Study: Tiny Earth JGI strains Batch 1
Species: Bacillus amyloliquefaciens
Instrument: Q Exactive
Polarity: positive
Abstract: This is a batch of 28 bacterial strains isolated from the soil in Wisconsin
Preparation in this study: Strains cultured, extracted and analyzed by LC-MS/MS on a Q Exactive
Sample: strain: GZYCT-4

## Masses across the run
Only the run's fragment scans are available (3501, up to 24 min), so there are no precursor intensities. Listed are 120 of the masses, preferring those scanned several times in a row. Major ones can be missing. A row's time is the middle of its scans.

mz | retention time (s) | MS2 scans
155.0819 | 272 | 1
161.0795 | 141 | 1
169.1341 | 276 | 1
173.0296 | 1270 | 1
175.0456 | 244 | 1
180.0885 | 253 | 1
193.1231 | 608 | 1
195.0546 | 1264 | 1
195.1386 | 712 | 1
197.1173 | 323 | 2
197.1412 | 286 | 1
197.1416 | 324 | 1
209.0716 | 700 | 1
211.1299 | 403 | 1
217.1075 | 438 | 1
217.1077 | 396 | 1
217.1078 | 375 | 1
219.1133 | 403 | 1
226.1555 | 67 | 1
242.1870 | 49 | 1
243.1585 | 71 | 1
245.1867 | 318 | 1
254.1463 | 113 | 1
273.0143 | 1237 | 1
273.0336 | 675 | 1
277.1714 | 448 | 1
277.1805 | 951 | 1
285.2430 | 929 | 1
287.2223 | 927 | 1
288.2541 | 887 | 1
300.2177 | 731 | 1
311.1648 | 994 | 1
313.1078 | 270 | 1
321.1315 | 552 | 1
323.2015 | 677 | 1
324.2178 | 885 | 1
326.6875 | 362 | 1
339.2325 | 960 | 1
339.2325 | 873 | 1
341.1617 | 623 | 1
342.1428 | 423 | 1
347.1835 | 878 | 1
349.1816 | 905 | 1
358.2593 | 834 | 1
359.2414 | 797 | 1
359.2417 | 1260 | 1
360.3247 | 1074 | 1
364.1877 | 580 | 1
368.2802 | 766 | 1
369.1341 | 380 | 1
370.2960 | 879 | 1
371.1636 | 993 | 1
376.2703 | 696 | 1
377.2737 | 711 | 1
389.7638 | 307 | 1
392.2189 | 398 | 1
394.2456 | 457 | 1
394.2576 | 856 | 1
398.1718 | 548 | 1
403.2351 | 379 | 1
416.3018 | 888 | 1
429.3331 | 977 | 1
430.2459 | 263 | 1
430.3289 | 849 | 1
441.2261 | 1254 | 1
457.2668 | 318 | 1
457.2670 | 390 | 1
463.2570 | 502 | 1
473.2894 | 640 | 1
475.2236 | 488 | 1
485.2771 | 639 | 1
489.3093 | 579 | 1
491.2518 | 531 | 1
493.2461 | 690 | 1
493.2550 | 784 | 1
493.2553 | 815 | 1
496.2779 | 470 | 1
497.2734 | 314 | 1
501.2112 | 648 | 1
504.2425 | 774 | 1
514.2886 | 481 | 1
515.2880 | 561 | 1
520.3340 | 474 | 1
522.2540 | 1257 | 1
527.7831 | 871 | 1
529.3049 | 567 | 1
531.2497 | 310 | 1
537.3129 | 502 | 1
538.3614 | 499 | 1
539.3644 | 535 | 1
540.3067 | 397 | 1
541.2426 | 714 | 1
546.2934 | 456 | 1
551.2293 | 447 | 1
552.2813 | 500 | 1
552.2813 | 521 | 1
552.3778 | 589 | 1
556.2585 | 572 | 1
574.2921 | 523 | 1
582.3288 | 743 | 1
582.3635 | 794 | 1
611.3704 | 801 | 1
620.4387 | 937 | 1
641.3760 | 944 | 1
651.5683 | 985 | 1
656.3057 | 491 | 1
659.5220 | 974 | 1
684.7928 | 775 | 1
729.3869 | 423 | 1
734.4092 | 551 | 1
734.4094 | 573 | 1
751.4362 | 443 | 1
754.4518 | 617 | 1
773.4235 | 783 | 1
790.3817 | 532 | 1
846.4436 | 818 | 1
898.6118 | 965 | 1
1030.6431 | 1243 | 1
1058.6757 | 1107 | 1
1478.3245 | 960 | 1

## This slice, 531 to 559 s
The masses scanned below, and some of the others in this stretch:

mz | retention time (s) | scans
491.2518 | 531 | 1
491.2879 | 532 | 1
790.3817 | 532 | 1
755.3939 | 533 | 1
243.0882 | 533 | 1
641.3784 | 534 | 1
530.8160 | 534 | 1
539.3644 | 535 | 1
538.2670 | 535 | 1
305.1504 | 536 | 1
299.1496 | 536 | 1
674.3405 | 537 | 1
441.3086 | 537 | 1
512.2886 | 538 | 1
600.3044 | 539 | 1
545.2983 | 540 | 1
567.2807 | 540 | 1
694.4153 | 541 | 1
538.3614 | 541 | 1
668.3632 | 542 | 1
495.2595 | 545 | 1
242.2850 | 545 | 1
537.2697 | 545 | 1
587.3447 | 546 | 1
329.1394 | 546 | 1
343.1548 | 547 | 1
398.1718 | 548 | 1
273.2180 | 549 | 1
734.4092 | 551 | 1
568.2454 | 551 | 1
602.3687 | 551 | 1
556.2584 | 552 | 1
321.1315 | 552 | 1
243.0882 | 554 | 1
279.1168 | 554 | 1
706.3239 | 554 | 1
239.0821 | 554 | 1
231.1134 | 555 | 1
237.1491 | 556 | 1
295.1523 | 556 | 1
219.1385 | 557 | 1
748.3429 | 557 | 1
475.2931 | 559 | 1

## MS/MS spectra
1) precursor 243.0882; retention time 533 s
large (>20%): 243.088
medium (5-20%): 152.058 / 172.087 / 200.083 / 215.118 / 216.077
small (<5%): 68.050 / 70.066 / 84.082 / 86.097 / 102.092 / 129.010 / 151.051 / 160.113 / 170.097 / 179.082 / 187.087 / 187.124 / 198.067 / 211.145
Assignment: Likely lumichrome, Cc1cc2nc3[nH]c(=O)[nH]c(=O)c3nc2cc1C or a close isomer (C12H10N4O2, [M+H]+). Estimated probability 0.88. Likely class: Pteridines and derivatives.
Possible structures for C12H10N4O2 [M+H]+ (probability):
- lumichrome, Cc1cc2nc3[nH]c(=O)[nH]c(=O)c3nc2cc1C, p=0.39
- something else, p=0.61
Peak formulas, by exact mass:
- 68.050 C4H6N+
- 151.051 C7H7N2O2+ (loss of C5H4N2)
- 152.058 C7H8N2O2+•
- 172.087 C10H10N3+ (loss of C2HNO2)
- 198.067 C11H8N3O+ (loss of CH3NO)
- 200.083 C11H10N3O+ (loss of HNCO)
- 216.077 C11H10N3O2+ (loss of HCN)
- 243.088 C12H11N4O2+ precursor

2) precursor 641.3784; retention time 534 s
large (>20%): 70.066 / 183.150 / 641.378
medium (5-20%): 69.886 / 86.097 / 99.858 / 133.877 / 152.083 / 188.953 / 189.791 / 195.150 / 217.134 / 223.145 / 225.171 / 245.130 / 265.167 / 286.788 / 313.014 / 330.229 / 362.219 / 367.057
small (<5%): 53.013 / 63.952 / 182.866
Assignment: By mass alone: 152.083 C7H10N3O+, 86.097 C5H12N+.

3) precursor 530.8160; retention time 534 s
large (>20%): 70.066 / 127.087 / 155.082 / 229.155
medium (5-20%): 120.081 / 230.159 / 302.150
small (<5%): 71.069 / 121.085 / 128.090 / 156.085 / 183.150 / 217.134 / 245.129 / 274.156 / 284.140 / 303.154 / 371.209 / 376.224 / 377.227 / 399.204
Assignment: By mass alone: 155.082 C7H11N2O2+, 127.087 C6H11N2O+, 120.081 C8H10N+.

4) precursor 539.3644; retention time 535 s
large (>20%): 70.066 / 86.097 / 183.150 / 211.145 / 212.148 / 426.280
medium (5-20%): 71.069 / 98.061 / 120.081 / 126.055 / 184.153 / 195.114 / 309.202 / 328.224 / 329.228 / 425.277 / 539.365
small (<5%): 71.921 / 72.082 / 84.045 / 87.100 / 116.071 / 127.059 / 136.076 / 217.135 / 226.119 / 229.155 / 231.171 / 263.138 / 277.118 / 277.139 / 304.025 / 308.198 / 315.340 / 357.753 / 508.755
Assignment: Tentative composition C27H48N5O6+. The selected precursor is its M+1 isotope peak. Estimated probability 0.52.

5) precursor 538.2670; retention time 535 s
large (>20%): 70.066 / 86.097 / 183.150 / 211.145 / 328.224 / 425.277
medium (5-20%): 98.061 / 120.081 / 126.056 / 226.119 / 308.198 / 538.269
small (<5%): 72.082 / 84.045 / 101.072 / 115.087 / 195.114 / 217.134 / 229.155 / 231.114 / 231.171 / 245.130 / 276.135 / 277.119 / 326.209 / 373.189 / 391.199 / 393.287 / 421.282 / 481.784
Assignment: Likely formula C28H35N5O6 ([M+H]+, ion C28H36N5O6+). Estimated probability 0.80.
Peak formulas, by exact mass:
- 70.066 C4H8N+
- 86.097 C5H12N+
- 98.061 C5H8NO+
- 101.072 C4H9N2O+
- 120.081 C8H10N+
- 126.056 C6H8NO2+
- 183.150 C10H19N2O+
- 211.145 C11H19N2O2+
- 226.119 C10H16N3O3+
- 231.171 C11H23N2O3+
- 308.198 C16H26N3O3+
- 326.209 C16H28N3O4+
- 328.224 C16H30N3O4+
- 391.199 C19H27N4O5+
- 538.269 C28H36N5O6+ precursor

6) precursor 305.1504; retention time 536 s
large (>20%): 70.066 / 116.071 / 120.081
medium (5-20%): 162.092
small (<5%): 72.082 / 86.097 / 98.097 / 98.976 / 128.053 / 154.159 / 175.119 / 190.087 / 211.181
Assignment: Likely CC(=O)NC(Cc1ccccc1)C(=O)N1CCCC1C(=O)O or a close isomer (C16H20N2O4, [M+H]+). Estimated probability 0.75.
Peak formulas, by exact mass:
- 70.066 C4H8N+
- 116.071 C5H10NO2+
- 120.081 C8H10N+
- 162.092 C10H12NO+

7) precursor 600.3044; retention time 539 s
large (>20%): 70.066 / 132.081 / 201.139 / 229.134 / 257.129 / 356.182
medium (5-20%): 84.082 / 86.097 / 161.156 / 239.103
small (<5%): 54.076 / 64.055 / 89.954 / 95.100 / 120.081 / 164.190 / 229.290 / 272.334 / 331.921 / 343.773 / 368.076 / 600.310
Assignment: Likely formula C30H41N5O8 ([M+H]+, ion C30H42N5O8+). Estimated probability 0.74.
Peak formulas, by exact mass:
- 70.066 C4H8N+
- 84.082 C5H10N+
- 86.097 C5H12N+
- 132.081 C9H10N+
- 201.139 C13H17N2+
- 229.134 C14H17N2O+
- 239.103 C11H15N2O4+
- 257.129 C15H17N2O2+
- 356.182 C16H26N3O6+
- 600.310 C30H42N5O8+ precursor

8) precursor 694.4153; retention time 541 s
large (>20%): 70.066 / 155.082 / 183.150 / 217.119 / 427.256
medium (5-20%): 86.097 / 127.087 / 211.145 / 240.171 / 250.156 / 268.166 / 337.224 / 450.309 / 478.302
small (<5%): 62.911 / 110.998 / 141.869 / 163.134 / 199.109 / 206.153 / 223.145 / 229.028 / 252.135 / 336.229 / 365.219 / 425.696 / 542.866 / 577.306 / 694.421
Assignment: Tentative composition C33H56N7O9+. Estimated probability 0.63.
Peak formulas, by exact mass:
- 70.066 C4H8N+
- 86.097 C5H12N+
- 127.087 C6H11N2O+
- 155.082 C7H11N2O2+
- 183.150 C10H19N2O+
- 211.145 C11H19N2O2+
- 217.119 C9H17N2O4+
- 240.171 C12H22N3O2+
- 250.156 C13H20N3O2+
- 268.166 C13H22N3O3+
- 427.256 C20H35N4O6+
- 478.302 C23H44NO9+
- 694.421 C33H56N7O9+ precursor

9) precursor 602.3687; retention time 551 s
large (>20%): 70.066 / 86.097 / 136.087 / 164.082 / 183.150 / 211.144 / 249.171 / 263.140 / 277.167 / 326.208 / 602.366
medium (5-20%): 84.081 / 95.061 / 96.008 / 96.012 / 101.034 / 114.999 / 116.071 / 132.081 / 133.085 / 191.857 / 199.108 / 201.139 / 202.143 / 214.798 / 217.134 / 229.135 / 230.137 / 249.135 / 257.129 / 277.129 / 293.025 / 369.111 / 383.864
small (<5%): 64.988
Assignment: By mass alone: 136.087 C7H10N3+, 132.081 C9H10N+, 116.071 C5H10NO2+, 96.008 C4H2NO2+, 95.061 C5H7N2+, 86.097 C5H12N+, 84.081 C5H10N+.

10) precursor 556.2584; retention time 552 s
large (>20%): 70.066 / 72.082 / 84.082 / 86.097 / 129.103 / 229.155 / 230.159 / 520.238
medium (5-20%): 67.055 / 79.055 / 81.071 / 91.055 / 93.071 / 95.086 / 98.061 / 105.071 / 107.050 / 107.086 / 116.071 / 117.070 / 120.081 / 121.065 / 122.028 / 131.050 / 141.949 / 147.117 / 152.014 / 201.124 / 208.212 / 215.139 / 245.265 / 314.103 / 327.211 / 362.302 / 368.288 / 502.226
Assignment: Losses from the precursor: 2 H2O to 520.238. By mass alone: 147.117 C11H15+, 129.103 C6H13N2O+, 121.065 C8H9O+, 120.081 C8H10N+, 116.071 C5H10NO2+, 107.086 C8H11+, 107.050 C7H7O+, 105.071 C8H9+, 98.061 C5H8NO+, 95.086 C7H11+, 93.071 C7H9+, 86.097 C5H12N+, 84.082 C5H10N+, 81.071 C6H9+, 79.055 C6H7+.

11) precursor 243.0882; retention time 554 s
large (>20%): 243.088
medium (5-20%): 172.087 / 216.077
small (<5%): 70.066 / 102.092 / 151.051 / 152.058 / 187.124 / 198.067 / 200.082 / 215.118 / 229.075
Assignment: Best structure, with high confidence: lumichrome, Cc1cc2nc3[nH]c(=O)[nH]c(=O)c3nc2cc1C (C12H10N4O2, [M+H]+). Estimated probability 0.92. Likely class: Pteridines and derivatives.
Possible structures for C12H10N4O2 [M+H]+ (probability):
- lumichrome, Cc1cc2nc3[nH]c(=O)[nH]c(=O)c3nc2cc1C, p=0.92
- something else, p=0.08
Peak formulas, by exact mass:
- 151.051 C7H7N2O2+ (loss of C5H4N2)
- 152.058 C7H8N2O2+•
- 172.087 C10H10N3+ (loss of C2HNO2)
- 198.067 C11H8N3O+ (loss of CH3NO)
- 200.082 C11H10N3O+ (loss of HNCO)
- 216.077 C11H10N3O2+ (loss of HCN)
- 243.088 C12H11N4O2+ precursor

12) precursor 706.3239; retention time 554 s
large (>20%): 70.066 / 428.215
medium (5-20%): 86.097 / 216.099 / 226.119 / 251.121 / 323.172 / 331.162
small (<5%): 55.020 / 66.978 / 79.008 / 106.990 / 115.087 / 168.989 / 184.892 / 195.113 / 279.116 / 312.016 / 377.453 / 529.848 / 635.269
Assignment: Likely formula C32H47N7O9S ([M+H]+, ion C32H48N7O9S+). Estimated probability 0.93. Likely class: Polypeptides.
Possible structures for C32H47N7O9S [M+H]+ (probability):
- CSCCC(NC(=O)C(N)Cc1ccccc1)C(=O)N1CCCC1C(=O)N1CCCC1C(=O)NC(CCC(N)=O)C(=O)NC(CO)C(=O)O (in silico), p=0.08
- CSCCC(N)C(=O)NC(Cc1ccccc1)C(=O)N1CCCC1C(=O)N1CCCC1C(=O)NC(CCC(N)=O)C(=O)NC(CO)C(=O)O (in silico), p=0.04
- something else, p=0.88
Peak formulas, by exact mass:
- 70.066 C4H8N+
- 86.097 C5H12N+
- 195.113 C10H15N2O2+
- 216.099 C8H14N3O4+
- 226.119 C10H16N3O3+
- 323.172 C14H27O8+
- 331.162 C13H23N4O6+
- 428.215 C18H30N5O7+

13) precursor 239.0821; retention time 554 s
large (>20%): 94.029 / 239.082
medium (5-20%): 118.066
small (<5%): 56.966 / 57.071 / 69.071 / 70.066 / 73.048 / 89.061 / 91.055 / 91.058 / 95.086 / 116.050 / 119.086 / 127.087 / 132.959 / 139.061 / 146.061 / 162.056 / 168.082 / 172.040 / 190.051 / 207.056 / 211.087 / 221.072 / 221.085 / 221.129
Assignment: Likely formula C14H10N2O2 ([M+H]+, ion C14H11N2O2+). Estimated probability 0.90.
Possible structures for C14H10N2O2 [M+H]+ (probability):
- 3-benzylpyrrolo[1,2-a]pyrazine-1,4-dione, O=C1N=C(Cc2ccccc2)C(=O)n2cccc21, p=0.12
- something else, p=0.88
Peak formulas, by exact mass:
- 91.055 C7H7+
- 94.029 C5H4NO+
- 116.050 C8H6N+
- 118.066 C8H8N+
- 146.061 C9H8NO+ (loss of C5H3NO)
- 162.056 C9H8NO2+ (loss of C5H3N)
- 168.082 C12H10N+ (loss of C2HNO2)
- 207.056 C13H7N2O+ (loss of CH4O)
- 211.087 C13H11N2O+ (loss of CO)
- 221.072 C14H9N2O+ (loss of H2O)
- 239.082 C14H11N2O2+ precursor

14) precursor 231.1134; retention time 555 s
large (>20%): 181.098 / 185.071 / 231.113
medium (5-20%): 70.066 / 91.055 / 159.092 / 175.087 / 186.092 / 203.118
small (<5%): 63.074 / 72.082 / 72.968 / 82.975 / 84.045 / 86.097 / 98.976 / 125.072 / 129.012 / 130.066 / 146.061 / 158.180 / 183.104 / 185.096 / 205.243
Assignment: Ion formula C13H15N2O2+; adduct and structure open. Estimated probability 0.99.
Peak formulas, by exact mass:
- 70.066 C4H8N+
- 72.082 C4H10N+
- 84.045 C4H6NO+
- 91.055 C7H7+
- 125.072 C6H9N2O+
- 130.066 C9H8N+
- 146.061 C9H8NO+ (loss of C4H7NO)
- 159.092 C10H11N2+ (loss of C3H4O2)
- 175.087 C10H11N2O+ (loss of C3H4O)
- 181.098 C9H13N2O2+ (loss of C4H2)
- 185.071 C11H9N2O+ (loss of C2H6O)
- 186.092 C12H12NO+ (loss of CH3NO)
- 203.118 C12H15N2O+ (loss of CO)
- 231.113 C13H15N2O2+ precursor

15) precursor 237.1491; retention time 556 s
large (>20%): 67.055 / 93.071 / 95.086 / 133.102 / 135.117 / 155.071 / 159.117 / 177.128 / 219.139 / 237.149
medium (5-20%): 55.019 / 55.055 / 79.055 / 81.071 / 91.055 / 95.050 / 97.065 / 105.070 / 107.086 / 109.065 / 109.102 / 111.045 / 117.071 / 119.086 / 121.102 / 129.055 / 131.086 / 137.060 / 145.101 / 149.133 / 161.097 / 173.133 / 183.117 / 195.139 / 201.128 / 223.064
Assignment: Ion formula C14H21O3+; adduct and structure open. Estimated probability 1.00.
Peak formulas, by exact mass:
- 55.019 C3H3O+
- 55.055 C4H7+
- 67.055 C5H7+
- 79.055 C6H7+
- 81.071 C6H9+
- 91.055 C7H7+
- 93.071 C7H9+
- 95.050 C6H7O+
- 95.086 C7H11+
- 97.065 C6H9O+
- 105.070 C8H9+
- 107.086 C8H11+
- 109.065 C7H9O+
- 109.102 C8H13+
- 111.045 C6H7O2+
- 117.071 C9H9+
- 119.086 C9H11+
- 121.102 C9H13+
- 129.055 C6H9O3+
- 131.086 C10H11+
- 133.102 C10H13+
- 135.117 C10H15+
- 137.060 C8H9O2+
- 145.101 C11H13+ (loss of C3H8O3)
- 149.133 C11H17+ (loss of C3H4O3)
- 155.071 C8H11O3+ (loss of C6H10)
- 159.117 C12H15+ (loss of C2H6O3)
- 161.097 C11H13O+ (loss of C3H8O2)
- 173.133 C13H17+ (loss of CH2O2 + H2O)
- 177.128 C12H17O+ (loss of C2H4O2)
- 183.117 C14H15+ (loss of 3 H2O)
- 195.139 C12H19O2+ (loss of C2H2O)
- 201.128 C14H17O+ (loss of 2 H2O)
- 219.139 C14H19O2+ (loss of H2O)
- 237.149 C14H21O3+ precursor

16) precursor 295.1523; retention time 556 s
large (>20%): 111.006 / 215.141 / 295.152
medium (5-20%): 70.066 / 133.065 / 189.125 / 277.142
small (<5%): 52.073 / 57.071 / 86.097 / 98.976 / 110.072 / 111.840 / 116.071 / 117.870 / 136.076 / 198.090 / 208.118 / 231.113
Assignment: Likely formula C14H24O5 ([M+Na]+, ion C14H24NaO5+). Estimated probability 0.88.
Peak formulas, by exact mass:
- 111.006 C3H4NaO3+
- 133.065 C9H9O+
- 189.125 C11H18NaO+
- 215.141 C13H20NaO+ (loss of CH4O4)
- 277.142 C14H22NaO4+ (loss of H2O)
- 295.152 C14H24NaO5+ precursor

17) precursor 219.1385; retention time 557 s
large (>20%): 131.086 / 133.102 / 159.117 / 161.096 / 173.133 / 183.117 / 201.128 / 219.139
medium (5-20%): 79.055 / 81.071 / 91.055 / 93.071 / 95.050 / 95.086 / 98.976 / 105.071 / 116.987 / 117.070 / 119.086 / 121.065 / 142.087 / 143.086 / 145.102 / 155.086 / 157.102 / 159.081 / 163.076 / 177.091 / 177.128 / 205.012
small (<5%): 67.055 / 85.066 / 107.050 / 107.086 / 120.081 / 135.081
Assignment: Ion formula C14H19O2+; adduct and structure open. Estimated probability 1.00.
Peak formulas, by exact mass:
- 67.055 C5H7+
- 79.055 C6H7+
- 81.071 C6H9+
- 85.066 C5H9O+
- 91.055 C7H7+
- 93.071 C7H9+
- 95.050 C6H7O+
- 95.086 C7H11+
- 105.071 C8H9+
- 107.050 C7H7O+
- 107.086 C8H11+
- 117.070 C9H9+
- 119.086 C9H11+
- 121.065 C8H9O+ (loss of C6H10O)
- 131.086 C10H11+ (loss of C4H8O2)
- 133.102 C10H13+ (loss of C4H6O2)
- 135.081 C9H11O+ (loss of C5H8O)
- 143.086 C11H11+ (loss of C3H8O2)
- 145.102 C11H13+ (loss of C3H6O2)
- 155.086 C12H11+
- 157.102 C12H13+ (loss of C2H6O2)
- 159.081 C11H11O+ (loss of C3H8O)
- 159.117 C12H15+ (loss of C2H4O2)
- 161.096 C11H13O+ (loss of C3H6O)
- 163.076 C10H11O2+ (loss of C4H8)
- 173.133 C13H17+ (loss of CH2O2)
- 177.091 C11H13O2+ (loss of C3H6)
- 177.128 C12H17O+ (loss of C2H2O)
- 183.117 C14H15+ (loss of 2 H2O)
- 201.128 C14H17O+ (loss of H2O)
- 219.139 C14H19O2+ precursor

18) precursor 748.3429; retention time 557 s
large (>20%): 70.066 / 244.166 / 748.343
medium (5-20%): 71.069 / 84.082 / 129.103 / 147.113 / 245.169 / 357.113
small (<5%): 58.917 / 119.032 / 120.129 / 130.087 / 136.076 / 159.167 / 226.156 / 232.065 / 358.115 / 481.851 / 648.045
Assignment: By mass alone: 147.113 C6H15N2O2+, 129.103 C6H13N2O+, 84.082 C5H10N+.

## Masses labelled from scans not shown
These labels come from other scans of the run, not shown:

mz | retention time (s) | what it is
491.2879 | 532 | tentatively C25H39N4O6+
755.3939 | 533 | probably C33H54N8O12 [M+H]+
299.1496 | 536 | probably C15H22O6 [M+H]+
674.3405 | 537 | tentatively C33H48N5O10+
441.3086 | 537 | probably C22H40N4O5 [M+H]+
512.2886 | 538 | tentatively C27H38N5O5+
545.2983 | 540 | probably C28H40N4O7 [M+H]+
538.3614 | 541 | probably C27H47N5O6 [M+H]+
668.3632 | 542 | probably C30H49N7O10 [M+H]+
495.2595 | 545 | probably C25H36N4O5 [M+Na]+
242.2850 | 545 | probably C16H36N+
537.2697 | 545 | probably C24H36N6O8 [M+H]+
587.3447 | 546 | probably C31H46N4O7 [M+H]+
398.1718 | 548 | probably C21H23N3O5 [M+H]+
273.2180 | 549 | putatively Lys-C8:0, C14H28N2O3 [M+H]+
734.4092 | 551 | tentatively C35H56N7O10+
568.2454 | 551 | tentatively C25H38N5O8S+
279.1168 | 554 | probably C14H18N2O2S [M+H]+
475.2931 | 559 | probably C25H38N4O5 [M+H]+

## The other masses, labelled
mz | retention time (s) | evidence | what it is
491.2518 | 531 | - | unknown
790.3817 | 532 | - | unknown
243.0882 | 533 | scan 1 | likely lumichrome or an isomer, C12H10N4O2 [M+H]+
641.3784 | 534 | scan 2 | unknown
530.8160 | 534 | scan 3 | unknown
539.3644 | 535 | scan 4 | perhaps an isotope peak of C27H48N5O6+
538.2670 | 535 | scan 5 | probably C28H35N5O6 [M+H]+
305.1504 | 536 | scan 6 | likely CC(=O)NC(Cc1ccccc1)C(=O)N1CCCC1C(=O)O or an isomer, C16H20N2O4 [M+H]+
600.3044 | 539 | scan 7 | probably C30H41N5O8 [M+H]+
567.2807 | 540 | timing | probably [M+Na]+ of the molecule that gives 545.2983 (C28H40N4O7)
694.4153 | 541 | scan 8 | tentatively C33H56N7O9+
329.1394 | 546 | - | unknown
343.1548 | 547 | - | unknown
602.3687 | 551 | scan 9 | unknown
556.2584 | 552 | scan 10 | unknown
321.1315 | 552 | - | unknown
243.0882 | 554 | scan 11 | lumichrome, C12H10N4O2 [M+H]+
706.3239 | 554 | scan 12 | probably C32H47N7O9S [M+H]+
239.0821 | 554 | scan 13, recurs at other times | probably C14H10N2O2 [M+H]+ (perhaps background, or a peak's tail)
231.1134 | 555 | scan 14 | C13H15N2O2+
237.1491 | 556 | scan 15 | C14H21O3+
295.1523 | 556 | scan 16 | probably C14H24O5 [M+Na]+
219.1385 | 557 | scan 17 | C14H19O2+
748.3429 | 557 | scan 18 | unknown

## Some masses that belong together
- At 540 s, 2 masses probably come from one molecule, C28H40N4O7: 545.2983 [M+H]+ and 567.2807 [M+Na]+.